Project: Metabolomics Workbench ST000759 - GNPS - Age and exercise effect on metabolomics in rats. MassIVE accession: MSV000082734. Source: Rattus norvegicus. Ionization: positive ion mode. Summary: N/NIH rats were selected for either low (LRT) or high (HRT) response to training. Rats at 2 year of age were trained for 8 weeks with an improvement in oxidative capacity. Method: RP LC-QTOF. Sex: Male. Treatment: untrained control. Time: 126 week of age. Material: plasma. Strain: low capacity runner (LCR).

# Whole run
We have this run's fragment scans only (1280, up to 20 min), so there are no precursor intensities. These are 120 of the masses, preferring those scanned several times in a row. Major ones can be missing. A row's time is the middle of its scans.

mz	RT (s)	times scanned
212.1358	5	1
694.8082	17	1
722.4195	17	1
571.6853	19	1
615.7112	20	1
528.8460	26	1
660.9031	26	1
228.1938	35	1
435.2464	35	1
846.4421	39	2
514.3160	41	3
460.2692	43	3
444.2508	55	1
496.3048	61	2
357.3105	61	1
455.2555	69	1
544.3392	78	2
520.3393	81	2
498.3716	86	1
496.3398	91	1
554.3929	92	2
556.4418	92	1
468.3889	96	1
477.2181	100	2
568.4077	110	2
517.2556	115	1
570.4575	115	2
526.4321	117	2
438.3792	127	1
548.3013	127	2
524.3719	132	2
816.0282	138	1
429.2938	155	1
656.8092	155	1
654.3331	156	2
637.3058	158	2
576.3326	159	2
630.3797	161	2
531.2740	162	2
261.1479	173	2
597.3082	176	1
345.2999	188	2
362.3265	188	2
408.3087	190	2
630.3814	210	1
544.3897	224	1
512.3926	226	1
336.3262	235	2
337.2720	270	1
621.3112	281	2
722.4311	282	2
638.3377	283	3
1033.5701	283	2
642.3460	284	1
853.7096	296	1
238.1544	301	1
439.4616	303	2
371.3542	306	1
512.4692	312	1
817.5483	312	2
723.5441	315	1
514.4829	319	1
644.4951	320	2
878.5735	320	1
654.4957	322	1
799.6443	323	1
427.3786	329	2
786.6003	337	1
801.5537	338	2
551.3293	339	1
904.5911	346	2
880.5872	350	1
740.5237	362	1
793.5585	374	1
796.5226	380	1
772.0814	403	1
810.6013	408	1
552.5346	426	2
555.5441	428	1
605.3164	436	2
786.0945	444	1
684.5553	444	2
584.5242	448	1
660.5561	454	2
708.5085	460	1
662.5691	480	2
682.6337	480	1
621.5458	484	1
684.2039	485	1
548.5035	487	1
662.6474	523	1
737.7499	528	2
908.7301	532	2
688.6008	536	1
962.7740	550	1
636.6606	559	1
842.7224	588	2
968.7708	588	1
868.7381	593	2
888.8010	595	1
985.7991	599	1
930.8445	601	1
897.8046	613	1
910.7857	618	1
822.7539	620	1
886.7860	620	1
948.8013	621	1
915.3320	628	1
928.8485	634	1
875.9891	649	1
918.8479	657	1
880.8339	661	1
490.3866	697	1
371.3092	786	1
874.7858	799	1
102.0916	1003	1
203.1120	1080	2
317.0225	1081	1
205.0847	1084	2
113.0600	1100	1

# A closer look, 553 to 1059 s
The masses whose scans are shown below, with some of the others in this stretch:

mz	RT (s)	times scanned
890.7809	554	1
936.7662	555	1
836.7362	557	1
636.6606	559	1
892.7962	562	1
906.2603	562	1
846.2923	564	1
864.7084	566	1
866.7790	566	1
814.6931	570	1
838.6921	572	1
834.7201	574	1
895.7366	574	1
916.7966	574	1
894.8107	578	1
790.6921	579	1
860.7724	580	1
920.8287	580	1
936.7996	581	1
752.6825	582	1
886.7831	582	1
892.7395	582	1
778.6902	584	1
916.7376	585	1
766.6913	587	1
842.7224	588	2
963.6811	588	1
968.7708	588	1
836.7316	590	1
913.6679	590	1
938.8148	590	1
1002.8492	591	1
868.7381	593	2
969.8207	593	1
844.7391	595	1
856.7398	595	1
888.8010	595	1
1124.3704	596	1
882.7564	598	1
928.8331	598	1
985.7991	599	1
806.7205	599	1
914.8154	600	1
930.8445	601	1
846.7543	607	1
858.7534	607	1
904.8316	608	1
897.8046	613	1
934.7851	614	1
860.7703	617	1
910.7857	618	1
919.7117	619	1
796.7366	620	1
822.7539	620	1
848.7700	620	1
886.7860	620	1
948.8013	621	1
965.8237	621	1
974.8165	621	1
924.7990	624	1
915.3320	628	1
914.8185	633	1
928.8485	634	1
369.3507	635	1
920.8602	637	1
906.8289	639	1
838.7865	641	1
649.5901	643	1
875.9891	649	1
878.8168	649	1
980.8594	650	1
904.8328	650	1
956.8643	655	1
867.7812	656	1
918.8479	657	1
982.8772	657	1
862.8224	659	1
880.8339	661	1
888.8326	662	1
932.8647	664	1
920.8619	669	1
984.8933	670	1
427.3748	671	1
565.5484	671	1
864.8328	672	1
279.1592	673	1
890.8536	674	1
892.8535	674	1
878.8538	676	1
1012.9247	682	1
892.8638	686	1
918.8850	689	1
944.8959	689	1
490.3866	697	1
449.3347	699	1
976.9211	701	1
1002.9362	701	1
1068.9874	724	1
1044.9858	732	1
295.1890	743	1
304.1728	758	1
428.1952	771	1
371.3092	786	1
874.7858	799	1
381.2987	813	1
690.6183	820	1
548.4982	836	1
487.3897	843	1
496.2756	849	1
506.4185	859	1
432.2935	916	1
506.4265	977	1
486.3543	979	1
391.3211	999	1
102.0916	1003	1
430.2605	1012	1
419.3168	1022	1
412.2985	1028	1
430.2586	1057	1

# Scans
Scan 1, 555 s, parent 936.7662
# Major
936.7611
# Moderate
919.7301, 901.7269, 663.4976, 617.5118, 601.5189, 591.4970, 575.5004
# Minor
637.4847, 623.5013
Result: Best ion formula, uncertain: C59H102NO7+.
Peaks:
936.7611 C59H102NO7+ (precursor)
901.7269 C59H97O6+ (loss of H2O + NH3)
663.4976 C43H67O5+
637.4847 C41H65O5+
623.5013 C41H67O4+
617.5118 C39H69O5+
601.5189 C39H69O4+
591.4970 C37H67O5+

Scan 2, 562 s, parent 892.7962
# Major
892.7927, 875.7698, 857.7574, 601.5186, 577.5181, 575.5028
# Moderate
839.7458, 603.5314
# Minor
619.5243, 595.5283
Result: Ion C55H106NO7+, likely [M+NH4]+ of C55H102O7; structure open.
Peaks:
892.7927 C55H106NO7+ (precursor)
875.7698 C55H103O7+ (loss of NH3)
857.7574 C55H101O6+ (loss of H2O + NH3)
839.7458 C55H99O5+ (loss of 2 H2O + NH3)
577.5181 C37H69O4+
575.5028 C37H67O4+

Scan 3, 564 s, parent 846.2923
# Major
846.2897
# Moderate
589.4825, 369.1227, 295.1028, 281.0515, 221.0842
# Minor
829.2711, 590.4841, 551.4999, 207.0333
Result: Reads as siloxane background ion.

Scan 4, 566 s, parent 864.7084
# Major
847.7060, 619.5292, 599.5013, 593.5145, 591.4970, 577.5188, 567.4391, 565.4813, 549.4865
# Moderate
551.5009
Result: Ion formula C55H94NO6+; adduct and structure open.
Peaks:
847.7060 C55H93NO5+•
619.5292 C39H71O5+
599.5013 C39H67O4+
593.5145 C37H69O5+
591.4970 C37H67O5+
577.5188 C37H69O4+
567.4391 C37H59O4+
565.4813 C35H65O5+
551.5009 C35H67O4+
549.4865 C35H65O4+

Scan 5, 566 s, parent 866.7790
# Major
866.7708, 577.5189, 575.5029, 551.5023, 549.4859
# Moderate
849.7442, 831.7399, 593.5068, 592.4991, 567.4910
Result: Losses from the precursor: H2O + NH3 to 831.7399. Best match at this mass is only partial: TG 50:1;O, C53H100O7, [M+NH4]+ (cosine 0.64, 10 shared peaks).

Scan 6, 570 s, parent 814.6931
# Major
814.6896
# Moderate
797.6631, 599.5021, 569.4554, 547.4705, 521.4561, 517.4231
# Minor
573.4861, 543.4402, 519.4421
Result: [M+NH4]+ of TG 48:5, C51H88O6 (rule-based lipid annotation).
Peaks:
814.6896 C51H92NO6+ (precursor)
797.6631 C51H89O6+ (loss of NH3)
599.5021 C39H67O4+
573.4861 C37H65O4+
569.4554 C37H61O4+
547.4705 C35H63O4+
543.4402 C35H59O4+
521.4561 C33H61O4+
519.4421 C33H59O4+
517.4231 C33H57O4+

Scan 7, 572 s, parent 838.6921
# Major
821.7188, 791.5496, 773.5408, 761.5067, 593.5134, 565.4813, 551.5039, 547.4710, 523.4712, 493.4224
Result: Ion C53H92NO6+, likely [M+NH4]+ of C53H88O6; structure open. Likely class: Glycerolipids.
Peaks:
593.5134 C37H69O5+
565.4813 C35H65O5+
551.5039 C35H67O4+
547.4710 C35H63O4+
523.4712 C33H63O4+

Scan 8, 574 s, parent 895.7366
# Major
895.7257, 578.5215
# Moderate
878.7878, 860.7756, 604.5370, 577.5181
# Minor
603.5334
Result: Ion formula C55H100NaO7+; adduct and structure open. Another ion of the same compound would help confirm this.

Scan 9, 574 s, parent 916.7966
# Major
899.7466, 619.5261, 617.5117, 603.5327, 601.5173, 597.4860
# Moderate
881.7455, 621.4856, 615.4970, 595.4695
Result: Ion C57H106NO7+, likely [M+NH4]+ of C57H102O7; structure open. Likely class: Glycerolipids.
Peaks:
617.5117 C39H69O5+
615.4970 C39H67O5+
603.5327 C39H71O4+
601.5173 C39H69O4+

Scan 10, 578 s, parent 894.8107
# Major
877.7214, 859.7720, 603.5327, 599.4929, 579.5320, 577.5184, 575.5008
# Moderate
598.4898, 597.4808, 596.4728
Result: Ion formula C55H108NO7+; adduct and structure open. A better scan would help confirm this.

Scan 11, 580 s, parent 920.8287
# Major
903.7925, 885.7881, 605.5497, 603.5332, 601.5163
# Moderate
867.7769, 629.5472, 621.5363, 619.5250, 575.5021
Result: Best ion formula, uncertain: C57H110NO7+.
Peaks:
885.7881 C57H105O6+ (loss of H2O + NH3)
867.7769 C57H103O5+ (loss of 2 H2O + NH3)
605.5497 C39H73O4+
603.5332 C39H71O4+
575.5021 C37H67O4+

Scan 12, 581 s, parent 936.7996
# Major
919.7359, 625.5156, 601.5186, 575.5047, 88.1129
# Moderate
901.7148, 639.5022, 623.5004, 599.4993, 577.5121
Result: Best ion formula, uncertain: C60H106NO6+. A better scan would help confirm this.
Peaks:
639.5022 C41H67O5+
623.5004 C41H67O4+
601.5186 C39H69O4+
575.5047 C37H67O4+

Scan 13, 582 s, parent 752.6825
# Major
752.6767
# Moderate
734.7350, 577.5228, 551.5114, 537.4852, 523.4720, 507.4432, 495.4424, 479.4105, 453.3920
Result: Best ion formula, uncertain: C46H90NO6+.
Peaks:
752.6767 C46H90NO6+ (precursor)
577.5228 C37H69O4+
537.4852 C34H65O4+
523.4720 C33H63O4+
507.4432 C32H59O4+
495.4424 C31H59O4+
479.4105 C30H55O4+
453.3920 C28H53O4+

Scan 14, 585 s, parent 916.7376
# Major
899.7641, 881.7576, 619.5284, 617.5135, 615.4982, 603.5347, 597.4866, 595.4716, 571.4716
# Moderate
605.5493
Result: Lipid: TG 56:10 (C59H94O6, [M+NH4]+).
Peaks:
619.5284 C39H71O5+
617.5135 C39H69O5+
615.4982 C39H67O5+
605.5493 C39H73O4+
603.5347 C39H71O4+
597.4866 C39H65O4+
595.4716 C39H63O4+
571.4716 C37H63O4+

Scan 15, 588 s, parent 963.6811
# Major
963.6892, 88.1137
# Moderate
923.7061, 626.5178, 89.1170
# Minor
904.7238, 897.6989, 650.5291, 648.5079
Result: Best ion formula, uncertain: C61H96KO6+. Another ion of the same compound would help confirm this.

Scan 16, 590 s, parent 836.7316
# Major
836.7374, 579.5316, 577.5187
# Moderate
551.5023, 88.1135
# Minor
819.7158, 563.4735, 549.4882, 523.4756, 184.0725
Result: Best ion formula, uncertain: C51H98NO7+.
Peaks:
836.7374 C51H98NO7+ (precursor)
577.5187 C37H69O4+
551.5023 C35H67O4+

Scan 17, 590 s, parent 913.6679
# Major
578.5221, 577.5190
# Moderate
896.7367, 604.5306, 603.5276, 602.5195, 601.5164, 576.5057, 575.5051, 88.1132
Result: Best ion formula, uncertain: C57H94KO6+.
Peaks:
603.5276 C41H72K+
601.5164 C39H69O4+
578.5221 C39H71K+•
577.5190 C37H69O4+
576.5057 C39H69K+•
575.5051 C37H67O4+

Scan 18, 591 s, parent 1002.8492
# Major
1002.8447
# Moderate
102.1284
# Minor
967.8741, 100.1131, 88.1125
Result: Best ion formula, uncertain: C65H112NO6+. Likely class: Glycerolipids.

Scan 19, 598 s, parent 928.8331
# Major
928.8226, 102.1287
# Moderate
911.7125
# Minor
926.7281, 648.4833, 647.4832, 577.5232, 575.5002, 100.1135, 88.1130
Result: By mass alone: 102.1287 C6H16N+, 88.1130 C5H14N+.

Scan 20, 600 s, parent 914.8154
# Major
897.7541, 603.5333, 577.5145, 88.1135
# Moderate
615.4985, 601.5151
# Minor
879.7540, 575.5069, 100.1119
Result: Best ion formula, uncertain: C58H108NO6+. The call may need more than this one scan.

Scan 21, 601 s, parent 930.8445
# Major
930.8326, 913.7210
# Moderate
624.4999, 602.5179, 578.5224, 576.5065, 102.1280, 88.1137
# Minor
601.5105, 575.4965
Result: Best ion formula, uncertain: C59H112NO6+.

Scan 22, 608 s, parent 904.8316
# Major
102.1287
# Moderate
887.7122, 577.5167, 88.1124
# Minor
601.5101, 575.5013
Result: Best ion formula, uncertain: C57H110NO6+.
Peaks:
577.5167 C37H69O4+
575.5013 C37H67O4+

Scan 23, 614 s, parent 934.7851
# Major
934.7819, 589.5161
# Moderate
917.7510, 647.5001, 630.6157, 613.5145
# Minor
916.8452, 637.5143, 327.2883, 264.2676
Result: Best ion formula, uncertain: C60H104NO6+. A better scan would help confirm this.

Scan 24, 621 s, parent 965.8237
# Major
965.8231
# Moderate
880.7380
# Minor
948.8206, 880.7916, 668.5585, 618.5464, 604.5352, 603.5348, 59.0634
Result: Best ion formula, uncertain: C61H109N2O6+. Another ion of the same compound would help confirm this.
Peaks:
965.8231 C61H109N2O6+ (precursor)
880.7380 C56H98NO6+ (loss of C5H11N)
668.5585 C43H74NO4+
604.5352 C41H68N2O+•

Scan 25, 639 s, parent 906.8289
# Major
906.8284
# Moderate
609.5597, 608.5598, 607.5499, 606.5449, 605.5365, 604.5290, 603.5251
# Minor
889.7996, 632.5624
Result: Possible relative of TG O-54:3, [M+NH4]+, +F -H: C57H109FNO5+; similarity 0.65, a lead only.

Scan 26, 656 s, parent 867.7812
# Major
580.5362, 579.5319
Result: Ion formula C55H104NaO5+; adduct and structure open. Another ion of the same compound would help confirm this.

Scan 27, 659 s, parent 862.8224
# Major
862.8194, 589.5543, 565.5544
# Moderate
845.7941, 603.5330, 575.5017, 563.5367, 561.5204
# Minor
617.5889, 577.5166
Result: Tentative: TG O-52:2 (C55H104O5, [M+NH4]+).
Peaks:
862.8194 C55H108NO5+ (precursor)
565.5544 C37H73O3+

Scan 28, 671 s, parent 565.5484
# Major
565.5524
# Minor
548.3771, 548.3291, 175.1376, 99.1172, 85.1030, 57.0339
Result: By mass alone: 99.1172 C7H15+, 57.0339 C3H5O+.

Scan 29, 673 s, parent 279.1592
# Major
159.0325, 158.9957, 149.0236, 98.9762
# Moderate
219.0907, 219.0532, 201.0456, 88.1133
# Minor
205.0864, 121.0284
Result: Likely calcium adduct ion: CaC10H27N2O4+.

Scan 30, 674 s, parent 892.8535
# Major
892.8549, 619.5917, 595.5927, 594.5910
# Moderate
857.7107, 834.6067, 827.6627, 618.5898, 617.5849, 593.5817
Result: Best ion formula, uncertain: C57H112NO5+. The selected precursor is its M+2 isotope peak.

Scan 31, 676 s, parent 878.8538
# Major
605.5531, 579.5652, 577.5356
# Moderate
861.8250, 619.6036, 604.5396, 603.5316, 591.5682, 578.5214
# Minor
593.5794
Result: Ion formula C56H112NO5+; adduct and structure open. A better scan would help confirm this.

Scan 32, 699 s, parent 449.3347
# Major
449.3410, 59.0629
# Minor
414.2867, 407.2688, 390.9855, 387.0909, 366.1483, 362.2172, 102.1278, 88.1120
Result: By mass alone: 102.1278 C6H16N+, 88.1120 C5H14N+.

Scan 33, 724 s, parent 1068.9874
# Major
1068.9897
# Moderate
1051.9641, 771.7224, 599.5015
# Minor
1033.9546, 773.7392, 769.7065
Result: Ion C69H130NO6+, likely [M+NH4]+ of C69H126O6; structure open.
Peaks:
1068.9897 C69H130NO6+ (precursor)
1051.9641 C69H127O6+ (loss of NH3)
773.7392 C51H97O4+
771.7224 C51H95O4+
769.7065 C51H93O4+
599.5015 C39H67O4+

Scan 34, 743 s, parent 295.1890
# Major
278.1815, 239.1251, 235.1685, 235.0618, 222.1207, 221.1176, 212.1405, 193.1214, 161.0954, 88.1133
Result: Losses from the precursor: C2H4O2 to 235.1685.

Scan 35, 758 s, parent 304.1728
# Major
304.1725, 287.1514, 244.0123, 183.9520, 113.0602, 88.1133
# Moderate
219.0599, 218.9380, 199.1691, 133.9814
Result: No annotation.

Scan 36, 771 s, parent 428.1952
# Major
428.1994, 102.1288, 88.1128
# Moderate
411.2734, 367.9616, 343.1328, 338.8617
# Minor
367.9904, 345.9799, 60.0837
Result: By mass alone: 102.1288 C6H16N+, 88.1128 C5H14N+.

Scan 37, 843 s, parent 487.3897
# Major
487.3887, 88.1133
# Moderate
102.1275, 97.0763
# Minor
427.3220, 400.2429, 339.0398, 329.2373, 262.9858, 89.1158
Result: By mass alone: 102.1275 C6H16N+, 97.0763 C5H9N2+.

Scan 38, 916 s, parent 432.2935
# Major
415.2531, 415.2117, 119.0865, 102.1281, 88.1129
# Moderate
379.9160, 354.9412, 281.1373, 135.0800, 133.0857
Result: By mass alone: 119.0865 C9H11+, 102.1281 C6H16N+, 88.1129 C5H14N+.

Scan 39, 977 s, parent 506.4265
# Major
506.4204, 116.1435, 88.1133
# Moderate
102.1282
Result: By mass alone: 116.1435 C7H18N+, 102.1282 C6H16N+.

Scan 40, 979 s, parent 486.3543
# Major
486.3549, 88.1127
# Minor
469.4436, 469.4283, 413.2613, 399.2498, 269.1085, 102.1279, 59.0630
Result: By mass alone: 102.1279 C6H16N+, 88.1127 C5H14N+. Tentative formulas, best first: C25H48N3O6+, score 0.09.

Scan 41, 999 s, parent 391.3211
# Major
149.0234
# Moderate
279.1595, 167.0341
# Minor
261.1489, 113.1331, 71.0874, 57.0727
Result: Ion C25H43O3+, likely [M+H]+ of C25H42O3; structure open.

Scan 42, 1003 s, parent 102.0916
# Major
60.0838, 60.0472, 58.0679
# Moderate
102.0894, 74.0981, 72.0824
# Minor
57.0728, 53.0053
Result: Best ion formula, uncertain: C5H12NO+. Some main peaks are unassigned, so the spectrum may be mixed.

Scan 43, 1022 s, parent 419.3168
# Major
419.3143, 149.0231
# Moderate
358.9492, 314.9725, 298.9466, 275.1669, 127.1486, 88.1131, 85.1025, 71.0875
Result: Likely Diisononyl phthalate, CC(C)CCCCCCOC(=O)c1ccccc1C(=O)OCCCCCCC(C)C or a close isomer (C26H42O4, [M+H]+). A better scan would help confirm this.
Peaks:
419.3143 C26H43O4+ (precursor)
149.0231 C8H5O3+
127.1486 C9H19+

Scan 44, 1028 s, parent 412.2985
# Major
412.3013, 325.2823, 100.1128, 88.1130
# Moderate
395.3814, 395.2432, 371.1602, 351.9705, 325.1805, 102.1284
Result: By mass alone: 102.1284 C6H16N+, 100.1128 C6H14N+, 88.1130 C5H14N+. Tentative formulas, best first: C22H42N3O2S+, score 0.17.

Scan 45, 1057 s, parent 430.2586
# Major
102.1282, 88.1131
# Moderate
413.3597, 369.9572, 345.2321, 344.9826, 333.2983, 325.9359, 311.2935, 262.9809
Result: By mass alone: 102.1282 C6H16N+, 88.1131 C5H14N+. Tentative formulas, best first: C25H36NO5+, score 0.32.

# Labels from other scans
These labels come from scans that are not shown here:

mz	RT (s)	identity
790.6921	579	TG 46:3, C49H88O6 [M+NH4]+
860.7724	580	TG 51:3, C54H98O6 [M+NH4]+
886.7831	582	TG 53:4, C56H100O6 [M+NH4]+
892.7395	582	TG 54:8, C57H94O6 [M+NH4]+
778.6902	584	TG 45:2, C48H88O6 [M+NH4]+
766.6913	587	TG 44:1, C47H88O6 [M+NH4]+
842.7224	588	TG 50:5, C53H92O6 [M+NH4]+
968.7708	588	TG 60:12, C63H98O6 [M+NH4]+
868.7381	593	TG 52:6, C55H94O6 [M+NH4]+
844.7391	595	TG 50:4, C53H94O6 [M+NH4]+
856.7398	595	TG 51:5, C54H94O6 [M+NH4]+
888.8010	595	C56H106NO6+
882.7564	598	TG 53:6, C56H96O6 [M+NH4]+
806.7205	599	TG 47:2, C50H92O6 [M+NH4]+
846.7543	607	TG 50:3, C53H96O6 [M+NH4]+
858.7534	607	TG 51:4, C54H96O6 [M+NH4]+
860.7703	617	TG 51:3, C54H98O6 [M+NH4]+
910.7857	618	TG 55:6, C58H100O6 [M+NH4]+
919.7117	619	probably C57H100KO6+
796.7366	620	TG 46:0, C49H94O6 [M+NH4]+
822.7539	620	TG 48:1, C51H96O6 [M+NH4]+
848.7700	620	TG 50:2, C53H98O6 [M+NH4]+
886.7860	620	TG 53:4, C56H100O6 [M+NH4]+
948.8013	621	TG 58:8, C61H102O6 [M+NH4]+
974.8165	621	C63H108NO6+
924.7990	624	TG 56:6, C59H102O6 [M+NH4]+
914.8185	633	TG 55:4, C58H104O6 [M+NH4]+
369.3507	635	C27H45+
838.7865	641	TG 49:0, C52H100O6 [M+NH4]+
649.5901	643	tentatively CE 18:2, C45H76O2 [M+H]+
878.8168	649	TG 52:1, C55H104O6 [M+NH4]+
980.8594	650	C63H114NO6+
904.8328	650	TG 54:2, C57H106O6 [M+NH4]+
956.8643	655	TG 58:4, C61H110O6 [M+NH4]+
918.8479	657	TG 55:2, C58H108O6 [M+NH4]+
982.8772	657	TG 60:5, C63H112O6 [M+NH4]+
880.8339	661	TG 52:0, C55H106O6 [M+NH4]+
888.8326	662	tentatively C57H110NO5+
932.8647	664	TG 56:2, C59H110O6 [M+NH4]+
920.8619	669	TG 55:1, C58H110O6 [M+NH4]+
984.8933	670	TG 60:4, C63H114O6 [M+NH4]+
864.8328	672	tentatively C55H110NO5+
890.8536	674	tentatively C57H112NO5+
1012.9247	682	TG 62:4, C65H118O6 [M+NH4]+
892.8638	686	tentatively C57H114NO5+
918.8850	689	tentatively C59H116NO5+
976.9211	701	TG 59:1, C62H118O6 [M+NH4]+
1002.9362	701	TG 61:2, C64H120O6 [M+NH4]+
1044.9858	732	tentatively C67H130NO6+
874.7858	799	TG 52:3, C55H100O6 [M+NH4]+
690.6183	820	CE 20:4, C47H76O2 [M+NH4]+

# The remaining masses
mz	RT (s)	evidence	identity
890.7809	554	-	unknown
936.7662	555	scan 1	tentatively C59H102NO7+
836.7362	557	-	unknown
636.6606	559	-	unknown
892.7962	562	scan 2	probably C55H102O7 [M+NH4]+
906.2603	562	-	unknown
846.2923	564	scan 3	probably a siloxane background ion
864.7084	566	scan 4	C55H94NO6+
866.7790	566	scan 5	unknown
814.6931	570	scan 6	TG 48:5, C51H88O6 [M+NH4]+
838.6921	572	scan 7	probably C53H88O6 [M+NH4]+
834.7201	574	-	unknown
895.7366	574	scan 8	probably C55H100NaO7+
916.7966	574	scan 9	probably C57H102O7 [M+NH4]+
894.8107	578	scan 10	probably C55H108NO7+
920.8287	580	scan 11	tentatively C57H110NO7+
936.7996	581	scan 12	tentatively C60H106NO6+
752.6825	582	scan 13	tentatively C46H90NO6+
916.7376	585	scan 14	TG 56:10, C59H94O6 [M+NH4]+
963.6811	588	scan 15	tentatively C61H96KO6+
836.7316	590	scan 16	tentatively C51H98NO7+
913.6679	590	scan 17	tentatively C57H94KO6+
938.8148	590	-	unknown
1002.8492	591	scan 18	tentatively C65H112NO6+
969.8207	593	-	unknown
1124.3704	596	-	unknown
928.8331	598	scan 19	unknown
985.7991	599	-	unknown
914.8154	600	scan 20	tentatively C58H108NO6+
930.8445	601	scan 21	tentatively C59H112NO6+
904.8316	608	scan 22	tentatively C57H110NO6+
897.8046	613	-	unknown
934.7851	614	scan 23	tentatively C60H104NO6+
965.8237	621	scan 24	tentatively C61H109N2O6+
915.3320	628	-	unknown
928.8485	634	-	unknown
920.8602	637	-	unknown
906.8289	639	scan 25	unknown
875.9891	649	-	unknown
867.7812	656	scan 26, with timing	probably [M+Na]+ of the molecule that gives 862.8224 (tentatively TG O-52:2 or an isomer)
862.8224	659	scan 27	tentatively TG O-52:2 or an isomer, C55H104O5 [M+NH4]+
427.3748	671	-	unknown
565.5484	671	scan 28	unknown
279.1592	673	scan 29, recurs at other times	probably a calcium adduct ion (perhaps background, or a peak's tail)
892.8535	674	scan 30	perhaps an isotope peak of C57H112NO5+
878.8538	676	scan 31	probably C56H112NO5+
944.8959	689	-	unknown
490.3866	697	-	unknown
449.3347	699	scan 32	unknown
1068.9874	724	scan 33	probably C69H126O6 [M+NH4]+
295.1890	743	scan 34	unknown
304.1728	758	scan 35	unknown
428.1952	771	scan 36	unknown
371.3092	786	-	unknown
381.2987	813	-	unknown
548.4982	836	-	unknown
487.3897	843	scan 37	unknown
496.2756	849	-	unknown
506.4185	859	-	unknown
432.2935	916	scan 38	unknown
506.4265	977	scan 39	unknown
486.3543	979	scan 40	unknown
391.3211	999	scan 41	probably C25H42O3 [M+H]+
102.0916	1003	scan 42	tentatively C5H12NO+ (the spectrum may be mixed)
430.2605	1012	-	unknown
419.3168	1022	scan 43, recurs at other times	likely Diisononyl phthalate or an isomer, C26H42O4 [M+H]+, usually a lab contaminant (perhaps background, or a peak's tail)
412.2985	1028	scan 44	unknown
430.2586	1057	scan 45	unknown

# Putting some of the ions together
- At 659 s, 2 masses probably come from one molecule, tentatively TG O-52:2 or an isomer (C55H104O5): 862.8224 [M+NH4]+ and 867.7812 [M+Na]+.